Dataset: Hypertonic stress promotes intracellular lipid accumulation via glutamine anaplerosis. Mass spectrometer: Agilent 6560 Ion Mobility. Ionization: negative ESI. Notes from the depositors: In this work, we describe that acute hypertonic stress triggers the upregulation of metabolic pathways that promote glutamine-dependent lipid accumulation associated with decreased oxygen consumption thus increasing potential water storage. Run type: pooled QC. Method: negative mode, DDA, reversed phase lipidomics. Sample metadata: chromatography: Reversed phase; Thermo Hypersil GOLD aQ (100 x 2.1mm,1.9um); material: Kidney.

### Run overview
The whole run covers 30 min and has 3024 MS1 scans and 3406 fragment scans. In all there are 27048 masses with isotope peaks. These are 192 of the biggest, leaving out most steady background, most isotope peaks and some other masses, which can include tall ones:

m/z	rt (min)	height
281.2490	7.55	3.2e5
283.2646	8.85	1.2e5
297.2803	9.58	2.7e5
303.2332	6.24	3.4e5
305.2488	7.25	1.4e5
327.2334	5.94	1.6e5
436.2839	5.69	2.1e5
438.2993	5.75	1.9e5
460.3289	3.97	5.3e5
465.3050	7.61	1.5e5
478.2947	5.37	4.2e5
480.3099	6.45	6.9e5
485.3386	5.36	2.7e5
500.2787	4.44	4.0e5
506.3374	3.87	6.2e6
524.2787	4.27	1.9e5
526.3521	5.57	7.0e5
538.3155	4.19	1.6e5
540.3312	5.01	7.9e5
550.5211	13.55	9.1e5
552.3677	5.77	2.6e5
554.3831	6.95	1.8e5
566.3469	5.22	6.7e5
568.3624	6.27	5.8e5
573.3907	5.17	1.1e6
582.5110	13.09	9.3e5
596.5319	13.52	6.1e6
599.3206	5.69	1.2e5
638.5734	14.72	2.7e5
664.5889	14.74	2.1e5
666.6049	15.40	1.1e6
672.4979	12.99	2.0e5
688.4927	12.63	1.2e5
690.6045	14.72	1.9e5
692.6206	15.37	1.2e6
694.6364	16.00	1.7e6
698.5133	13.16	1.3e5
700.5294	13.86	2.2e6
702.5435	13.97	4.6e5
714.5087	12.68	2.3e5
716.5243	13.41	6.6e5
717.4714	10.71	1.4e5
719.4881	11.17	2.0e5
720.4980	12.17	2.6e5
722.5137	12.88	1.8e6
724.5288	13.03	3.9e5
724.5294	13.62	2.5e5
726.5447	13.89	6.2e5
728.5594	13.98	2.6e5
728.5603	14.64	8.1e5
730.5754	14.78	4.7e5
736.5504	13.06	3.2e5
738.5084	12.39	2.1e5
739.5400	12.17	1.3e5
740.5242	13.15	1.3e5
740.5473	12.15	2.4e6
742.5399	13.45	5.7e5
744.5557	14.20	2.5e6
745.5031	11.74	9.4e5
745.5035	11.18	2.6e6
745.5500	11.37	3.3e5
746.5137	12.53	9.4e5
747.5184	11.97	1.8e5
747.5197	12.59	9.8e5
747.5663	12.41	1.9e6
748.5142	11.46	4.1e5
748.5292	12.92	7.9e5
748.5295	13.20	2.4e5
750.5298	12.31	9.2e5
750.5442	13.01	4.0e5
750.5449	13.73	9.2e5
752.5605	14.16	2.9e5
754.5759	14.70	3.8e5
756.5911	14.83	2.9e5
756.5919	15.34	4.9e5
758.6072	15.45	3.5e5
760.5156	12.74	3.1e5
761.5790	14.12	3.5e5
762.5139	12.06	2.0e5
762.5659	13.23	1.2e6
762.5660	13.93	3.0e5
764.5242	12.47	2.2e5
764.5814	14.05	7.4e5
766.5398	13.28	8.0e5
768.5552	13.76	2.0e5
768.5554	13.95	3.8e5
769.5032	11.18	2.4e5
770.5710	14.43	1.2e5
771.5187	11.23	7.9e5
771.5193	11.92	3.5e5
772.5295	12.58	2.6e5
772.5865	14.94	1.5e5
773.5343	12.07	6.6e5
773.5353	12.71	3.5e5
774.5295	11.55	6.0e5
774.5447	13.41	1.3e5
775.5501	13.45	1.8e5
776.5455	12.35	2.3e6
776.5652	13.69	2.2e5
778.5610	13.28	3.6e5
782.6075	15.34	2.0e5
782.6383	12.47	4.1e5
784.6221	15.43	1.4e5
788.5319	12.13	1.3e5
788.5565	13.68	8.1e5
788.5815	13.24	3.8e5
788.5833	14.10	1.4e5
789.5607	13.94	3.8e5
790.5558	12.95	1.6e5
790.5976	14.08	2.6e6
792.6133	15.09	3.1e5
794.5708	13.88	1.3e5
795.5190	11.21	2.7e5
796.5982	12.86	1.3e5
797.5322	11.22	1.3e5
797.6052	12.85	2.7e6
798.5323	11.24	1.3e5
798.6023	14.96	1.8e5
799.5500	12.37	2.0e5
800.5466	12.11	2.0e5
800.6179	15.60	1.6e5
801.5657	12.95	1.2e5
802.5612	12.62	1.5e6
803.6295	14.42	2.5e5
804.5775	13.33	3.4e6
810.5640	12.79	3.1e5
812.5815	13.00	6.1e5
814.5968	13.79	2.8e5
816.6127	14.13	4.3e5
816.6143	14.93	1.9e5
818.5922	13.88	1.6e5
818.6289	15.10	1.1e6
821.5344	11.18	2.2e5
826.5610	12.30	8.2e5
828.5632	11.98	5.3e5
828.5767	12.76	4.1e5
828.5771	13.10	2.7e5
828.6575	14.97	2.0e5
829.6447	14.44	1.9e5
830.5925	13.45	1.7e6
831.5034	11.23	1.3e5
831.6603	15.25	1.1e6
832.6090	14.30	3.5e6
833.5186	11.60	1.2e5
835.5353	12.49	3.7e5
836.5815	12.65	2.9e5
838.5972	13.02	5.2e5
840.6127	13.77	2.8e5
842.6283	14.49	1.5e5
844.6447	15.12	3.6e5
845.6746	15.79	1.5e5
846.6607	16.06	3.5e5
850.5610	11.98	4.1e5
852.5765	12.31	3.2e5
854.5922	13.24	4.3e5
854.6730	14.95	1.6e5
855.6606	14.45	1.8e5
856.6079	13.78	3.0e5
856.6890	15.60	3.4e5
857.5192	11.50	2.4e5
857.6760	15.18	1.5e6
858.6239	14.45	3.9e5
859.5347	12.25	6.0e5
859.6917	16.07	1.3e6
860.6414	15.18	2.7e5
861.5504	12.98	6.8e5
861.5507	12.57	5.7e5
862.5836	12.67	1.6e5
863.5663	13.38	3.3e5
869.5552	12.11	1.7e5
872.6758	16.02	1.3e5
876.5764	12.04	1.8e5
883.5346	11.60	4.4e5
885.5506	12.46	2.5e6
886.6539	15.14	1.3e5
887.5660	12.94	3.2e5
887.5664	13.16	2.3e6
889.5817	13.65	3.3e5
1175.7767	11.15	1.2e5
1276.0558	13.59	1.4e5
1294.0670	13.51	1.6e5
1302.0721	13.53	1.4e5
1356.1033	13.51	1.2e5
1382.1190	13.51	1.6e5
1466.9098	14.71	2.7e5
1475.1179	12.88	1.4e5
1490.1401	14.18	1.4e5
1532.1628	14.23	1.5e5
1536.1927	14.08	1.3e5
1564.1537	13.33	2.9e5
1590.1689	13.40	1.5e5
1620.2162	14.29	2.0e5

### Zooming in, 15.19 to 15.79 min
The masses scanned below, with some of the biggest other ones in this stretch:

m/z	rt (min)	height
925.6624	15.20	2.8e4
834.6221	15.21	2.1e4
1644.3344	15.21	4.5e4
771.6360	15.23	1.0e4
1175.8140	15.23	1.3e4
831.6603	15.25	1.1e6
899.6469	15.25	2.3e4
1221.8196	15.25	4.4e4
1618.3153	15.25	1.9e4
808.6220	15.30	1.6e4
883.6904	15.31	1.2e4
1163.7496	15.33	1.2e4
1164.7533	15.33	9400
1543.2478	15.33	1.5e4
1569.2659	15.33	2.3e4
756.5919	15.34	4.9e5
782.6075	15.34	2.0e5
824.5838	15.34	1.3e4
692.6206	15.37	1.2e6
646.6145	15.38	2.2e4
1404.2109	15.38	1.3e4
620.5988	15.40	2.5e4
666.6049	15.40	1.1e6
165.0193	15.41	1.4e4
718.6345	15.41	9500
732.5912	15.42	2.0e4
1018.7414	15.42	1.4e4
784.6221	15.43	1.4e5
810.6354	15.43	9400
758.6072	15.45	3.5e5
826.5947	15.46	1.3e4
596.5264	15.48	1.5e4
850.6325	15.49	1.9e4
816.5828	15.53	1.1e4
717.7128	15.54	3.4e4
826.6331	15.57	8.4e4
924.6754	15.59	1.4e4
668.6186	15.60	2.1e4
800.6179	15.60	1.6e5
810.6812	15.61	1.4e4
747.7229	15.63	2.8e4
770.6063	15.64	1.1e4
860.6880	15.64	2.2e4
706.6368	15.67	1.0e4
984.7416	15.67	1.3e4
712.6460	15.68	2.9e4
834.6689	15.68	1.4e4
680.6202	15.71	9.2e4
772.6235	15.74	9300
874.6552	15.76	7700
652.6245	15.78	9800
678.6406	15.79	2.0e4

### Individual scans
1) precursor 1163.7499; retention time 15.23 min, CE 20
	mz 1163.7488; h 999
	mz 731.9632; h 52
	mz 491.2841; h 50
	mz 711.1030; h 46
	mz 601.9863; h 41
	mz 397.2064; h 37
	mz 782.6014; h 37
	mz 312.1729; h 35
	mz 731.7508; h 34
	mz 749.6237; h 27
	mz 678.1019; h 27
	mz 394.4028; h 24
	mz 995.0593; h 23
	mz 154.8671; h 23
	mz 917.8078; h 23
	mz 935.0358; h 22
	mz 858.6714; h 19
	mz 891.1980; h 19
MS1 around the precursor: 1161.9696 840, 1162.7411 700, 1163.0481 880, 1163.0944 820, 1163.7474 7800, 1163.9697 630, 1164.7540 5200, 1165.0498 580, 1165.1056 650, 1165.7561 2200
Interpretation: Ion formula probably C61H113O16P2-. A better scan would help confirm this.

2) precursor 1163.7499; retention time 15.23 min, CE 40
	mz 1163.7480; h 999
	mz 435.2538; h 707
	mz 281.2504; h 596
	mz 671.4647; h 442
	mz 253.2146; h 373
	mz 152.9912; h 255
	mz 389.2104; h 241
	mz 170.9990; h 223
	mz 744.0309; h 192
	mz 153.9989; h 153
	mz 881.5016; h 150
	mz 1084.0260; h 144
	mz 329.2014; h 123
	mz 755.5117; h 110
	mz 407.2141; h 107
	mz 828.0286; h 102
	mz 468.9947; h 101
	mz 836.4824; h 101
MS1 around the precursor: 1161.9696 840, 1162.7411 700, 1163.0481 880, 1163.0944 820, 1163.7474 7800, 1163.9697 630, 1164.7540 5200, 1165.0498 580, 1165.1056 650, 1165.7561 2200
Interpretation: Ion formula probably C61H113O16P2-.

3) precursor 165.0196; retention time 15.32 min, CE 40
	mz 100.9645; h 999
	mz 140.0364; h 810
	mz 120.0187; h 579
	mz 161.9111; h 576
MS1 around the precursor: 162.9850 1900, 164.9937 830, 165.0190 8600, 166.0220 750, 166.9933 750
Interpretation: Ion formula probably C8H5O4-. Much of the strong signal is not assigned to this ion.

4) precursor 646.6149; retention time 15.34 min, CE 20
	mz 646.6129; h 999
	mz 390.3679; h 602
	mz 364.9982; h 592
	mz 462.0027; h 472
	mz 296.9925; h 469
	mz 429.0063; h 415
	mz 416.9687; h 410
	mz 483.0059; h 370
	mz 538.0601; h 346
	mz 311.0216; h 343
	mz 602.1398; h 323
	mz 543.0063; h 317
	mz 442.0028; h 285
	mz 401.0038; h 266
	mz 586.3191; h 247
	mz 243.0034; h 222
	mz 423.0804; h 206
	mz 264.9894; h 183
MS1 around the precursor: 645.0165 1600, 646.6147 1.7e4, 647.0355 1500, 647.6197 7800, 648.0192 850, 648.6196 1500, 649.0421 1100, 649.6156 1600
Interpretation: Composition C42H80NO3-; not identified further. This ion alone may not settle the call. Much of the strong signal is not assigned to this ion.

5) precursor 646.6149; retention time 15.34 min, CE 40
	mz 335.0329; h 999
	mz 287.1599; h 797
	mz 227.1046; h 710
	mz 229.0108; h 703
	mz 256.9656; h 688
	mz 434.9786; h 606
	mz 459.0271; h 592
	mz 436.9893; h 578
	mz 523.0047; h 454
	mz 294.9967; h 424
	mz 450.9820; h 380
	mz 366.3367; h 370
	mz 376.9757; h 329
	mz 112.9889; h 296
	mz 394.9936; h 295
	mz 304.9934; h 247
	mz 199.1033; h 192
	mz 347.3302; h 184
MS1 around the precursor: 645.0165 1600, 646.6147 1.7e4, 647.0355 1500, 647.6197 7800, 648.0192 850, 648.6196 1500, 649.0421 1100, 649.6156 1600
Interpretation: Composition C42H80NO3-; not identified further. This ion alone may not settle the call. Much of the strong signal is not assigned to this ion.

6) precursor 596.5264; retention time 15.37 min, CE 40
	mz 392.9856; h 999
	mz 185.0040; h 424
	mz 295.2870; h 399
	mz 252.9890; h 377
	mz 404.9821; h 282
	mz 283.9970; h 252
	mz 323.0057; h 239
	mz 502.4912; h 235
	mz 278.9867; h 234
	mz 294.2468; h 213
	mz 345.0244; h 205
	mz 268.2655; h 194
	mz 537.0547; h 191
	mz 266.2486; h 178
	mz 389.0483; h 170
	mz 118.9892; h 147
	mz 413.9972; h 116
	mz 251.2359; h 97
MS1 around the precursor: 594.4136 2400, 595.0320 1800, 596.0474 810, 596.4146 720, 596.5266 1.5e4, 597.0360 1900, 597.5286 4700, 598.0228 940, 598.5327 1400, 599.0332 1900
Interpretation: Ion formula probably C36H70NO5-. Much of the strong signal is not assigned to this ion.

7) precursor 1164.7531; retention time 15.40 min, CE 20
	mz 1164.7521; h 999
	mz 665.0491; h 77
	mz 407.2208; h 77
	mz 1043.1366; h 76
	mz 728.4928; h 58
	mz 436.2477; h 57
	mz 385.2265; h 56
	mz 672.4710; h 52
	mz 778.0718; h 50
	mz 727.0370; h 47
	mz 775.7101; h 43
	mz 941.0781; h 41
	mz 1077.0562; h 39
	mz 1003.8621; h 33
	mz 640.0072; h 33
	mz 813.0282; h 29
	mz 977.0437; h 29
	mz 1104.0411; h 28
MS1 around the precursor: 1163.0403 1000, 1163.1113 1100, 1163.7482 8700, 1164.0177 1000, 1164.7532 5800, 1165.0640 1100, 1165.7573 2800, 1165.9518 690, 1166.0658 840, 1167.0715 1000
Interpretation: Ion formula probably C61H113O16P2-. What was isolated is the M+1 isotope of that ion.

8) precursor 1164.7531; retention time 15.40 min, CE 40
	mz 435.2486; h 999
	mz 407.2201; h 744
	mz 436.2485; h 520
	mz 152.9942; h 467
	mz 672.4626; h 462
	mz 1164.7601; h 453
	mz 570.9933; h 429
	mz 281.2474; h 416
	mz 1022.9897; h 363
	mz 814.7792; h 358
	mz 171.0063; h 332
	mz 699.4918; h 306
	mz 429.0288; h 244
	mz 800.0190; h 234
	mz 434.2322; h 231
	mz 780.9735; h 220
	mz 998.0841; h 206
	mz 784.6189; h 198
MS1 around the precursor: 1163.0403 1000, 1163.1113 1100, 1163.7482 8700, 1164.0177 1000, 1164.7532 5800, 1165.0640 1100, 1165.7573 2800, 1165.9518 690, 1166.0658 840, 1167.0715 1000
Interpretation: Ion formula probably C61H113O16P2-. What was isolated is the M+1 isotope of that ion.

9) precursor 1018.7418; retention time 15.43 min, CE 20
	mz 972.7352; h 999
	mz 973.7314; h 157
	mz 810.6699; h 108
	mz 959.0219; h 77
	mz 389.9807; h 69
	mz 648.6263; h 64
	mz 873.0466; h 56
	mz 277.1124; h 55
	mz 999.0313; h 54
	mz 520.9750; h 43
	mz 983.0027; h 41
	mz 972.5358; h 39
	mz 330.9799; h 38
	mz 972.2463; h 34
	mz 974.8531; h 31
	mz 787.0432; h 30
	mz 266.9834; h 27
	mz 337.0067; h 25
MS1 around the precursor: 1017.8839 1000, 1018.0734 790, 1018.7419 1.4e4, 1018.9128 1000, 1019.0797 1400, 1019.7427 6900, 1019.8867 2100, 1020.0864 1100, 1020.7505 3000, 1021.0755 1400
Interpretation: Ion formula probably C55H104NO15-. Confidence 0.80. Likely class: Sphingolipids.
Peak formulas, by exact mass:
- 648.6263 C42H82NO3-
- 810.6699 C52H90O6-•
- 972.7352 C54H102NO13-

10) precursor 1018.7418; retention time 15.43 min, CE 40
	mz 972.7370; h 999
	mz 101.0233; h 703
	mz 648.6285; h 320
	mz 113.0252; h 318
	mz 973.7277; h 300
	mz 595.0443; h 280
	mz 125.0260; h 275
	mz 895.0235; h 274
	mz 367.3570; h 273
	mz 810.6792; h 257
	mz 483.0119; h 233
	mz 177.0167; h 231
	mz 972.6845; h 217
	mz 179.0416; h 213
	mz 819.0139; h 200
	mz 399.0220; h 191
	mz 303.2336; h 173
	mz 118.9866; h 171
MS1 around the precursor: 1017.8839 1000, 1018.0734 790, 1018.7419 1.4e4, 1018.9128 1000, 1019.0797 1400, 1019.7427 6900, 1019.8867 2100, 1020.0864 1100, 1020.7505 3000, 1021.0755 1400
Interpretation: Ion formula probably C55H104NO15-. A better scan would help confirm this.

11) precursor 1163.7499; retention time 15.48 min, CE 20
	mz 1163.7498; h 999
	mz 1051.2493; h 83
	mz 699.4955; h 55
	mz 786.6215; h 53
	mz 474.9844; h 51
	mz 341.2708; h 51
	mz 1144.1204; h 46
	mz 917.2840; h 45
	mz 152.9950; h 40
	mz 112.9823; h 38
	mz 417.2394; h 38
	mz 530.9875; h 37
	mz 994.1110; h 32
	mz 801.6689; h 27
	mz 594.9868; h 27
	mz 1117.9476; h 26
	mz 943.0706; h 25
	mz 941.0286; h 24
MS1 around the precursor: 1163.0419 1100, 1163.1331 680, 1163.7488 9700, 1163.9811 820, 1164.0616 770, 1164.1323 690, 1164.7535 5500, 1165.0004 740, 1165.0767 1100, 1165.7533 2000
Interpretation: Ion formula probably C61H113O16P2-. A better scan would help confirm this.

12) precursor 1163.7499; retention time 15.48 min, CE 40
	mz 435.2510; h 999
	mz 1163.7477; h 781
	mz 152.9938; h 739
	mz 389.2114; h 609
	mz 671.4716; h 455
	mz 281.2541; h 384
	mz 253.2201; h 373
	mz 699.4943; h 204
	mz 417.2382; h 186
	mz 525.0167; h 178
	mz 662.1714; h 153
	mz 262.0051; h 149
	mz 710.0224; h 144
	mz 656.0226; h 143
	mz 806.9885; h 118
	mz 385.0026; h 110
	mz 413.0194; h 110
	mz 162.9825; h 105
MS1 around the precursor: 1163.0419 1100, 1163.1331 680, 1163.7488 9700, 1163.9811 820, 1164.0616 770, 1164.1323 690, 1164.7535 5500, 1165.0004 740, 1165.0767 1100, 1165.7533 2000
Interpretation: Ion C61H113O16P2-, likely [M-H]- of C61H114O16P2; structure open.

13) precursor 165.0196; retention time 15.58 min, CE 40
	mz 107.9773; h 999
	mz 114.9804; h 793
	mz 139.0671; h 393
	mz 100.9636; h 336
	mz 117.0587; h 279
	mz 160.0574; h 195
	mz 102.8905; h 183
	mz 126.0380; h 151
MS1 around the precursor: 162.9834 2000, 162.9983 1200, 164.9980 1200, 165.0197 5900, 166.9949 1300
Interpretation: Ion formula probably C8H5O4-. Much of the strong signal is not assigned to this ion.

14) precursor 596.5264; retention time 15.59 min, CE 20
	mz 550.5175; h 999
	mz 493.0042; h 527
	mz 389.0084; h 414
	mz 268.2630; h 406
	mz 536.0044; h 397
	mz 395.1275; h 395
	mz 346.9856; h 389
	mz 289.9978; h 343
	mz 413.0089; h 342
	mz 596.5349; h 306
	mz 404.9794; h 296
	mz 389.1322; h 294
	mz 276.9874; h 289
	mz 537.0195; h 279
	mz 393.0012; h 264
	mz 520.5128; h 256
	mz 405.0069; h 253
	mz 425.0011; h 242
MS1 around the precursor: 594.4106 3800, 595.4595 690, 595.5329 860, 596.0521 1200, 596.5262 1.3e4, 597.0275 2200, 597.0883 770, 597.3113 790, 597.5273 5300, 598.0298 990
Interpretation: Ion formula probably C36H70NO5-. Much of the strong signal is not assigned to this ion.

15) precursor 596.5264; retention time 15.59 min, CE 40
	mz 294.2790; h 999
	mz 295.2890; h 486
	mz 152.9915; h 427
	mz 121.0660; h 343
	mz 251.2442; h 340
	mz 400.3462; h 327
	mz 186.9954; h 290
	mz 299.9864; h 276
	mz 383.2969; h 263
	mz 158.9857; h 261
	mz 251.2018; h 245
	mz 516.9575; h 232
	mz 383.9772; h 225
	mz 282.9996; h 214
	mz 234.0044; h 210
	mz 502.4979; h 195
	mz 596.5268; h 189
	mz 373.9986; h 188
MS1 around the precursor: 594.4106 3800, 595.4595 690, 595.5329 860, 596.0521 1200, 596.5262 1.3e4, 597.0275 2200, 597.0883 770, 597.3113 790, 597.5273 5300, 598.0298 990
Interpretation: Ion formula probably C36H70NO5-. Much of the strong signal is not assigned to this ion.

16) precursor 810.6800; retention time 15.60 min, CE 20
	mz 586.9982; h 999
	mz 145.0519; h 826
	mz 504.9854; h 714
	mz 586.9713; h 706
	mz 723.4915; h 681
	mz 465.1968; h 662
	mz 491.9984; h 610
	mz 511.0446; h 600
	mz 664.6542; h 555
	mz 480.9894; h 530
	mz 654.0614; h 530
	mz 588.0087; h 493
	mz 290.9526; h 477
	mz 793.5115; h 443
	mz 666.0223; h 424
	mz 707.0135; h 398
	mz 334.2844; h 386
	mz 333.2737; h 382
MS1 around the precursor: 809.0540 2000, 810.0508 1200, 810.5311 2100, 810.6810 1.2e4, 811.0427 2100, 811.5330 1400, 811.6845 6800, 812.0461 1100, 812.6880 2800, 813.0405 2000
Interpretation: Ion formula probably C48H92NO8-. This ion alone may not settle the call. Much of the strong signal is not assigned to this ion.

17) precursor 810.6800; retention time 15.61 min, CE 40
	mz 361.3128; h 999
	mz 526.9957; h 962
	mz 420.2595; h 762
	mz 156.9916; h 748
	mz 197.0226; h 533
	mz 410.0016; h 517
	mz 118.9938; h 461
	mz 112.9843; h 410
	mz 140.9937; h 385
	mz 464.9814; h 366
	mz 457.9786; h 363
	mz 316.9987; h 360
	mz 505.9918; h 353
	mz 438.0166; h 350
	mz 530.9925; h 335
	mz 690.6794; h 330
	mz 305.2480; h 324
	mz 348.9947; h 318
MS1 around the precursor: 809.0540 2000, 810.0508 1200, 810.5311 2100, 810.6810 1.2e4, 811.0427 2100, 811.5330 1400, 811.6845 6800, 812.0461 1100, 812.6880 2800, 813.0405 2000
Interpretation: Ion formula probably C48H92NO8-. This ion alone may not settle the call. Much of the strong signal is not assigned to this ion.

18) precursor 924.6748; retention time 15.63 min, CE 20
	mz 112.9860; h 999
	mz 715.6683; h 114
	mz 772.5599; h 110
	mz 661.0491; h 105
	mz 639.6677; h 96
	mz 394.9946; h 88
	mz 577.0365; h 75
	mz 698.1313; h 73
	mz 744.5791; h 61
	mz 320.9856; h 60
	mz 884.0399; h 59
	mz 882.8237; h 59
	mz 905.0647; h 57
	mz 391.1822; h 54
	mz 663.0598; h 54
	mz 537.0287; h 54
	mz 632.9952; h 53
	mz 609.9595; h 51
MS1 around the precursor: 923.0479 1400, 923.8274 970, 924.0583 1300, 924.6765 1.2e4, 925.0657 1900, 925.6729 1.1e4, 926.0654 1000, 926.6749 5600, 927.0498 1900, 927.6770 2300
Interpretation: Elutes with scan 16, and together they fit one molecule, C48H93NO8, as [M-H]- there and [M+CF3COO]- here. Going by this scan only: Ion formula probably C50H95NNaO12-. This ion alone may not settle the call. Confidence 0.70.
Peak formulas, by exact mass:
- 112.9860 C2H2NaO4-
- 391.1822 C14H31O12-

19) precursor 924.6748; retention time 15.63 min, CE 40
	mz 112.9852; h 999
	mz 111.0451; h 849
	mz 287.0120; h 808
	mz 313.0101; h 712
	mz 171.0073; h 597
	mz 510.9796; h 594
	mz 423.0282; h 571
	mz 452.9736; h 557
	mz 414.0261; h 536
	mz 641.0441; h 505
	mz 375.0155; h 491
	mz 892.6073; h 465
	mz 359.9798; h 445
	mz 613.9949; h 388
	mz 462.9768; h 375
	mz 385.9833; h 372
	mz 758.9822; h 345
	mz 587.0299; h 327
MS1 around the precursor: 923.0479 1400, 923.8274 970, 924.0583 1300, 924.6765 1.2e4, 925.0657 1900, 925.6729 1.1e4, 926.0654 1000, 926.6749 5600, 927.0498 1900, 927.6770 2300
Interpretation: Elutes with scan 16, and together they fit one molecule, C48H93NO8, as [M-H]- there and [M+CF3COO]- here. Without that clue: Ion formula probably C50H95NNaO12-. This ion alone may not settle the call.

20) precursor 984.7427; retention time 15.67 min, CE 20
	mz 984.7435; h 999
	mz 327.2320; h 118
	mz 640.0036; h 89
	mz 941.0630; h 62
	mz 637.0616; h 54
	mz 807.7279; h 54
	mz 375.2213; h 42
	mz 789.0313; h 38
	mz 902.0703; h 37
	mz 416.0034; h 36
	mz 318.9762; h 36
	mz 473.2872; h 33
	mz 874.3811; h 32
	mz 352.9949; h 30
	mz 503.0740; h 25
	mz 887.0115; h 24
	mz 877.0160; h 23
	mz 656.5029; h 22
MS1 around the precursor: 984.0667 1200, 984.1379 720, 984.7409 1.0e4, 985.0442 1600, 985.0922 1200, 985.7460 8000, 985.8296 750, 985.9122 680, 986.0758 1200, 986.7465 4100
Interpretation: Ion formula probably C59H103NO8P-.

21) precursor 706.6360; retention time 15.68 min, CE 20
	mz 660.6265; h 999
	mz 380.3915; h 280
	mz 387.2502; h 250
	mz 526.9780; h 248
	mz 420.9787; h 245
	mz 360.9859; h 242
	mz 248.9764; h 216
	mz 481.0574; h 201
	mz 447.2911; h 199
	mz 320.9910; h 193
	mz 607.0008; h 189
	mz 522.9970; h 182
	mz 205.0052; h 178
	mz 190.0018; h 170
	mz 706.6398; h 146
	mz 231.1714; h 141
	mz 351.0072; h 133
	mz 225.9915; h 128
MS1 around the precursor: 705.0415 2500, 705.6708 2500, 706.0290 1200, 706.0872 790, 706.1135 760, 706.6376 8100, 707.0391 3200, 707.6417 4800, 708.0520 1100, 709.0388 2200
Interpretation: Probably Cer 43:2;O2, C43H83NO3, as [M+HCOO]-. Much of the strong signal is not assigned to this ion.

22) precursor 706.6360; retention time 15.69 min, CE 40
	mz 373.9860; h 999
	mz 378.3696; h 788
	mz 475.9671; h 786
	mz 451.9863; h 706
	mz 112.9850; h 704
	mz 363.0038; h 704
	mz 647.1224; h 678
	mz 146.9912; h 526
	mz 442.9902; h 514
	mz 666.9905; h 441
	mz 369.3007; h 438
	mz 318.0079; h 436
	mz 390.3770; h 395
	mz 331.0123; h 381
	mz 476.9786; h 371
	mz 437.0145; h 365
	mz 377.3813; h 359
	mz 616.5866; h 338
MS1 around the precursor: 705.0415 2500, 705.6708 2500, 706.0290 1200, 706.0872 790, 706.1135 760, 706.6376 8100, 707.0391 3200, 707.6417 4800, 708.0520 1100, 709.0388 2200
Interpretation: Ion formula probably C44H84NO5-. Much of the strong signal is not assigned to this ion.

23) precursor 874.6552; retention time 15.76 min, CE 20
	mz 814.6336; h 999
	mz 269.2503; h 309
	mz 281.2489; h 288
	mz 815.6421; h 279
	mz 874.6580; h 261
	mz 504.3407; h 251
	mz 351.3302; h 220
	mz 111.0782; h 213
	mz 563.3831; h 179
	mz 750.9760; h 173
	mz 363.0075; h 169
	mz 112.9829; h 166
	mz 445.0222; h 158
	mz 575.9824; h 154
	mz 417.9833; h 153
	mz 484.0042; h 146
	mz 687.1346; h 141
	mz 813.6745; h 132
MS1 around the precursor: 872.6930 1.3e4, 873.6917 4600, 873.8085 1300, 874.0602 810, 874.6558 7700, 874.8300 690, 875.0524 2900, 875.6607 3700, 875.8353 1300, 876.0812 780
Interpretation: Tentatively the lipid PE 41:1 (C46H90NO8P, [M+CH3COO]-).

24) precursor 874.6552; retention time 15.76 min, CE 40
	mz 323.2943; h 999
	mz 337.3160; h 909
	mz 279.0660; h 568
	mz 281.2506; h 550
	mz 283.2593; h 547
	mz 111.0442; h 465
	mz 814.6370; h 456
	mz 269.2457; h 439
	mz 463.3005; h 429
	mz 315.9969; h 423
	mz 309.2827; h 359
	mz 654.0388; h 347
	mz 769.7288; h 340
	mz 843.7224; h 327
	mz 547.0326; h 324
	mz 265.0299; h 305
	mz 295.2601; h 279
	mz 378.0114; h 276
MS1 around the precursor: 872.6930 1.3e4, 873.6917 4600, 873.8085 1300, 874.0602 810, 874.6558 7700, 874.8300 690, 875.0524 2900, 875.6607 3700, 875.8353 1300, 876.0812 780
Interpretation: Probably PC 39:1, C47H92NO8P, as [M+HCOO]-.

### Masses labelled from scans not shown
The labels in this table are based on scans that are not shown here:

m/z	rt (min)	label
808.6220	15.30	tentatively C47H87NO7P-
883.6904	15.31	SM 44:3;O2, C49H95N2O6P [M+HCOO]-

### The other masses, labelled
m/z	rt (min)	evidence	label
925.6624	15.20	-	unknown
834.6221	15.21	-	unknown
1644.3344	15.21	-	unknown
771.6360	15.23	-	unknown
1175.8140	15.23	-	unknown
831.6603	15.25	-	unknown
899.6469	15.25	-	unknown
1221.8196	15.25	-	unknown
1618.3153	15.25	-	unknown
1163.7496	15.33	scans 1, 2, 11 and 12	probably C61H114O16P2 [M-H]-
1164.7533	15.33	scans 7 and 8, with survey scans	probably an isotope peak of 1163.7496
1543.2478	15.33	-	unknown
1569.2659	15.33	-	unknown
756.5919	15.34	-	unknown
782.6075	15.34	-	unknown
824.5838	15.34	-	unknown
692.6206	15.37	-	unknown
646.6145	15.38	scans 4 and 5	probably C42H80NO3- (the spectrum may be mixed)
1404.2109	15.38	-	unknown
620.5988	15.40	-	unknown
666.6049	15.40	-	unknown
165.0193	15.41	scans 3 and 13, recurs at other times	tentatively C8H5O4- (the spectrum may be mixed) (perhaps background, or a peak's tail)
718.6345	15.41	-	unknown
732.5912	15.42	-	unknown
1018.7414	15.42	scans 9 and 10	tentatively C55H104NO15-
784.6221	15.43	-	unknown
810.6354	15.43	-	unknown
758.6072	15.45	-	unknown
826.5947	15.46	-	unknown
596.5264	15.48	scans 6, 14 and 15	tentatively C36H70NO5- (the spectrum may be mixed)
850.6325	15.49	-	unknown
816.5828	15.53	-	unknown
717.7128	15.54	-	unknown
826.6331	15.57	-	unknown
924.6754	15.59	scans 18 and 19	tentatively C50H95NNaO12-
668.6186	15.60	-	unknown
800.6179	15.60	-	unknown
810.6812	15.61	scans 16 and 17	tentatively C48H92NO8- (the spectrum may be mixed)
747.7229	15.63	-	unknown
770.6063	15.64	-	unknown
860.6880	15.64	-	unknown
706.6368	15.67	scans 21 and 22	likely Cer 43:2;O2, C43H83NO3 [M+HCOO]- (the spectrum may be mixed)
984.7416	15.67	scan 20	tentatively C59H103NO8P-
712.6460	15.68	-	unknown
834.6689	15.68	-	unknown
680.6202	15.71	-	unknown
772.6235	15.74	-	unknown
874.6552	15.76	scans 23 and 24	likely PC 39:1, C47H92NO8P [M+HCOO]-
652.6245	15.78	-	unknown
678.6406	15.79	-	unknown